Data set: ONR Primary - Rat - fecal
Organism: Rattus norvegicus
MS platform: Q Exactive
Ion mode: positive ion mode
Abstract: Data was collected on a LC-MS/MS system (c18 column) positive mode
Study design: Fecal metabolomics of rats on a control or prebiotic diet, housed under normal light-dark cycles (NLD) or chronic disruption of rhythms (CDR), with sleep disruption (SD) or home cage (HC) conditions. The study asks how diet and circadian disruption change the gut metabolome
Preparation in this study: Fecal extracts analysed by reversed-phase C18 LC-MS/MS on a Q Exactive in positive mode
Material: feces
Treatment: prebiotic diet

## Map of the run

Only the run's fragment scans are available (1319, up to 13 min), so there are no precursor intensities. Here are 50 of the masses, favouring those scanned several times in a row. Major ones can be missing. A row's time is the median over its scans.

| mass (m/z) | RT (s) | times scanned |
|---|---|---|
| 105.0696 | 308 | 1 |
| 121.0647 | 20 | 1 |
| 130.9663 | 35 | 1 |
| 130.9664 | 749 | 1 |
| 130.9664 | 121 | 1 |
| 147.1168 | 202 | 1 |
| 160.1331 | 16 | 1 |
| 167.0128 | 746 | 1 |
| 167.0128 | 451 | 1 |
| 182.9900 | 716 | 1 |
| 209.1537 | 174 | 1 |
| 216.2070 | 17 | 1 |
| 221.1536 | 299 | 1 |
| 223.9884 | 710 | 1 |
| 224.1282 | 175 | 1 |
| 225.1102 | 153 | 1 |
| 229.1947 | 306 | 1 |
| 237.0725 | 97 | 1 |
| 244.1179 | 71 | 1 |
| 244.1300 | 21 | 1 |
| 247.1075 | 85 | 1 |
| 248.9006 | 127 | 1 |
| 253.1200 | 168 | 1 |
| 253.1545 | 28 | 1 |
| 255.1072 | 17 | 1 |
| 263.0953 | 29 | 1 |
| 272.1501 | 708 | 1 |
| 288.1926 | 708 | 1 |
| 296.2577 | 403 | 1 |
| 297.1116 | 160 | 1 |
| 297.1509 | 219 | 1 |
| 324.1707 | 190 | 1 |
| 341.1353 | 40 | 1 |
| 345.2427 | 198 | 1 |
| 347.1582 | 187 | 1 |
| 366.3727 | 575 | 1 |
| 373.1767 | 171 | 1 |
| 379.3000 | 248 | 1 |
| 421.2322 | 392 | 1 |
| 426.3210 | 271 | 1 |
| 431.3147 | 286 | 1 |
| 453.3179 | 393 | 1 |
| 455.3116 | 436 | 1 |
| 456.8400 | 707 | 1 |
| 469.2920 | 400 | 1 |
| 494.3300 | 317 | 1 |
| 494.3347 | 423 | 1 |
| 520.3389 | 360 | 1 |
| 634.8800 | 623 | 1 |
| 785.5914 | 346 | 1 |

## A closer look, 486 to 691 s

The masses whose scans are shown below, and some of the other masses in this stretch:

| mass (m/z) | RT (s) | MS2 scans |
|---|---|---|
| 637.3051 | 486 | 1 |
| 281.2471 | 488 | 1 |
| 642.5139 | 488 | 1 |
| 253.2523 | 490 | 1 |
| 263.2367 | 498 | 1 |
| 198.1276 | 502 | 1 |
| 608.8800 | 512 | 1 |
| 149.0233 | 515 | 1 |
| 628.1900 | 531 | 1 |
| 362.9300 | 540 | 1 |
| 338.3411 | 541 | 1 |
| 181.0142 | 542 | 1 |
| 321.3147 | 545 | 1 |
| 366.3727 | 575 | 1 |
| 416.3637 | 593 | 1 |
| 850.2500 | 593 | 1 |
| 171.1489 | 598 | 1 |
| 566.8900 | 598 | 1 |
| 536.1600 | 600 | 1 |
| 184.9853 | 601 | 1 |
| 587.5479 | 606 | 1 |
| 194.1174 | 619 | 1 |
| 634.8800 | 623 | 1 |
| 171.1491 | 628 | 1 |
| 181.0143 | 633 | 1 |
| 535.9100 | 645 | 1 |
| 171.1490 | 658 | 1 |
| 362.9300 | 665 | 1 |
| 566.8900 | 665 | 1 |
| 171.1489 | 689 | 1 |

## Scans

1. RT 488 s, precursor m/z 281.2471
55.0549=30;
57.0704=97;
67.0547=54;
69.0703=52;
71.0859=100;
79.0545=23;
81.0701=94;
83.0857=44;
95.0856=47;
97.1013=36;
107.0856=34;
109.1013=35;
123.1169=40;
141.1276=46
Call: Composition C18H33O2+; not identified further. Confidence 1.00. Likely class: Fatty Acyls.
Fragment ions: 55.0549 C4H7+; 57.0704 C4H9+; 67.0547 C5H7+; 69.0703 C5H9+; 71.0859 C5H11+; 79.0545 C6H7+; 81.0701 C6H9+; 83.0857 C6H11+; 95.0856 C7H11+; 97.1013 C7H13+; 107.0856 C8H11+; 109.1013 C8H13+; 123.1169 C9H15+; 141.1276 C9H17O+

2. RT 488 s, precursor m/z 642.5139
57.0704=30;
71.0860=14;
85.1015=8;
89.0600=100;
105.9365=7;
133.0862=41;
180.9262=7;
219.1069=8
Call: Tentatively CCCCCCCCCCCCCCCOCCOCCOCCOCCOCCOCCOCCOCCOCCO or a related isomer (C33H68O10, [M+NH4]+). Confidence 0.58. Likely class: Organooxygen compounds.
Fragment ions: 57.0704 C4H9+; 71.0860 C5H11+; 85.1015 C6H13+; 89.0600 C4H9O2+; 133.0862 C6H13O3+

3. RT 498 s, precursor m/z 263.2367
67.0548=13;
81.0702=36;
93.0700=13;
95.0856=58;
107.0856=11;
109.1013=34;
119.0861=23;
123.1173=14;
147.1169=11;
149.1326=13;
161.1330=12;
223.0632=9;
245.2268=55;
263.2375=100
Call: Composition C18H31O+; not identified further. Confidence 1.00. Likely class: Fatty Acyls.
Fragment ions: 67.0548 C5H7+; 81.0702 C6H9+; 93.0700 C7H9+; 95.0856 C7H11+; 107.0856 C8H11+; 109.1013 C8H13+; 119.0861 C9H11+; 123.1173 C9H15+; 147.1169 C11H15+; 149.1326 C11H17+; 161.1330 C12H17+; 245.2268 C18H29+; 263.2375 C18H31O+ (precursor)

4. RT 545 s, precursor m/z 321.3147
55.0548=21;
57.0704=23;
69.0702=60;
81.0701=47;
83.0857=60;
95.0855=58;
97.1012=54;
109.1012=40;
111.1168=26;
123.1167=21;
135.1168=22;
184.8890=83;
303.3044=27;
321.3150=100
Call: Composition C22H41O+; not identified further. Confidence 1.00. Likely class: Fatty Acyls.
Fragment ions: 55.0548 C4H7+; 57.0704 C4H9+; 69.0702 C5H9+; 81.0701 C6H9+; 83.0857 C6H11+; 95.0855 C7H11+; 97.1012 C7H13+; 109.1012 C8H13+; 111.1168 C8H15+; 123.1167 C9H15+; 135.1168 C10H15+; 303.3044 C22H39+; 321.3150 C22H41O+ (precursor)

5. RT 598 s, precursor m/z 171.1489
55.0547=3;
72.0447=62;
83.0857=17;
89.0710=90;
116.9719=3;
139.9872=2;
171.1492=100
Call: Likely formula C9H18N2O ([M+H]+, ion C9H19N2O+). Confidence 0.90.
Fragment ions: 72.0447 C3H6NO+; 83.0857 C6H11+; 89.0710 C3H9N2O+; 171.1492 C9H19N2O+ (precursor)
Possible structures for C9H18N2O [M+H]+ (probability): 3-Cyclohexyl-1,1-dimethylurea, CN(C)C(=O)NC1CCCCC1, p=28%; something else, p=72%

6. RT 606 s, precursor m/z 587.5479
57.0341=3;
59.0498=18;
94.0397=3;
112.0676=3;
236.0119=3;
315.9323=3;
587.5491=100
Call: Small ions: 94.0397 C4H4N3+, 59.0498 C3H7O+, 57.0341 C3H5O+.

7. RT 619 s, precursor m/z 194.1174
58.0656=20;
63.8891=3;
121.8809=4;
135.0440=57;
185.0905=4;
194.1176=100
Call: Likely formula C11H15NO2 ([M+H]+, ion C11H16NO2+). Confidence 0.90.
Fragment ions: 58.0656 C3H8N+; 135.0440 C8H7O2+; 194.1176 C11H16NO2+ (precursor)
Possible structures for C11H15NO2 [M+H]+ (probability): 1,3-Benzodioxolylbutanamine, CCC(N)Cc1ccc2c(c1)OCO2, p=24%; 3-[[ethyl(methyl)amino]methyl]benzoic acid, CCN(C)Cc1cccc(C(=O)O)c1, p=5%; CNC(C)Cc1cccc(C(=O)O)c1 (in silico), p=3%; something else, p=68%

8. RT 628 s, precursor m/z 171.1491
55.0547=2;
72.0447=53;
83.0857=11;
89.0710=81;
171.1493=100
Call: Likely formula C9H18N2O ([M+H]+, ion C9H19N2O+). Confidence 0.91.
Fragment ions: 72.0447 C3H6NO+; 83.0857 C6H11+; 89.0710 C3H9N2O+; 171.1493 C9H19N2O+ (precursor)
Possible structures for C9H18N2O [M+H]+ (probability): 3-Cyclohexyl-1,1-dimethylurea, CN(C)C(=O)NC1CCCCC1, p=28%; something else, p=72%

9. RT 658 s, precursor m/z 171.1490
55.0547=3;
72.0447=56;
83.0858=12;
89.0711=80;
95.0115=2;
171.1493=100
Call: Likely formula C9H18N2O ([M+H]+, ion C9H19N2O+). Confidence 0.91.
Fragment ions: 72.0447 C3H6NO+; 83.0858 C6H11+; 89.0711 C3H9N2O+; 171.1493 C9H19N2O+ (precursor)
Possible structures for C9H18N2O [M+H]+ (probability): 3-Cyclohexyl-1,1-dimethylurea, CN(C)C(=O)NC1CCCCC1, p=28%; something else, p=72%

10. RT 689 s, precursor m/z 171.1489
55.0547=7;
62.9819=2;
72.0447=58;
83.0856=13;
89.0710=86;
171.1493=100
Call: Likely formula C9H18N2O ([M+H]+, ion C9H19N2O+). Confidence 0.90.
Fragment ions: 55.0547 C4H7+; 72.0447 C3H6NO+; 83.0856 C6H11+; 89.0710 C3H9N2O+; 171.1493 C9H19N2O+ (precursor)
Possible structures for C9H18N2O [M+H]+ (probability): 3-Cyclohexyl-1,1-dimethylurea, CN(C)C(=O)NC1CCCCC1, p=28%; something else, p=72%

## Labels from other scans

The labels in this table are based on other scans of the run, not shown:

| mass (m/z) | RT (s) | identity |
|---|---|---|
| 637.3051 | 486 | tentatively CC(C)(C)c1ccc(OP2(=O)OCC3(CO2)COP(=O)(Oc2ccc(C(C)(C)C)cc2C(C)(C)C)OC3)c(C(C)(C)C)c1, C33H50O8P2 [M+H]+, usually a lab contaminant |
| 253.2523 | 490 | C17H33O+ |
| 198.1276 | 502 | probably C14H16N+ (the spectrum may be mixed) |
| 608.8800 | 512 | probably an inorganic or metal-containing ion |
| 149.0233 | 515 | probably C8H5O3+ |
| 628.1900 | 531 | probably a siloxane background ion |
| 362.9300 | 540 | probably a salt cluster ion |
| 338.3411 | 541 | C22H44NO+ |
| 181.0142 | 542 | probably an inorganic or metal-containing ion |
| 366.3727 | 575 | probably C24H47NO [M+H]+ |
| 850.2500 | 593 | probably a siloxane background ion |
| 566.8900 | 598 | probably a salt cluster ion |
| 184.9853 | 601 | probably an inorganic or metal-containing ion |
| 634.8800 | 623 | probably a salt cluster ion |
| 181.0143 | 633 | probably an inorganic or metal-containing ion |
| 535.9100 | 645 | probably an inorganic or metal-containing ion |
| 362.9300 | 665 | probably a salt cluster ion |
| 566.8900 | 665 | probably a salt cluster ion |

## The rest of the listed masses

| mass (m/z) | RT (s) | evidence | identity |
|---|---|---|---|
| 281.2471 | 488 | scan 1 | C18H33O2+ |
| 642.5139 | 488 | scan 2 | tentatively CCCCCCCCCCCCCCCOCCOCCOCCOCCOCCOCCOCCOCCOCCO or an isomer, C33H68O10 [M+NH4]+, usually a lab contaminant |
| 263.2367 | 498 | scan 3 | C18H31O+ |
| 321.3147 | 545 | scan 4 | C22H41O+ |
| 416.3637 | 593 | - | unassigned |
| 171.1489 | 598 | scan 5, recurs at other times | probably C9H18N2O [M+H]+ (perhaps background, or a peak's tail) |
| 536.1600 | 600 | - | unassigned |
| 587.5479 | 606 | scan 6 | unassigned |
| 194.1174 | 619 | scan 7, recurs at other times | probably C11H15NO2 [M+H]+ (perhaps background, or a peak's tail) |
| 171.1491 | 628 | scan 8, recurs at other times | probably C9H18N2O [M+H]+ (perhaps background, or a peak's tail) |
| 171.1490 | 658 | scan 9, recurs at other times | probably C9H18N2O [M+H]+ (perhaps background, or a peak's tail) |
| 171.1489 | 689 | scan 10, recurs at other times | probably C9H18N2O [M+H]+ (perhaps background, or a peak's tail) |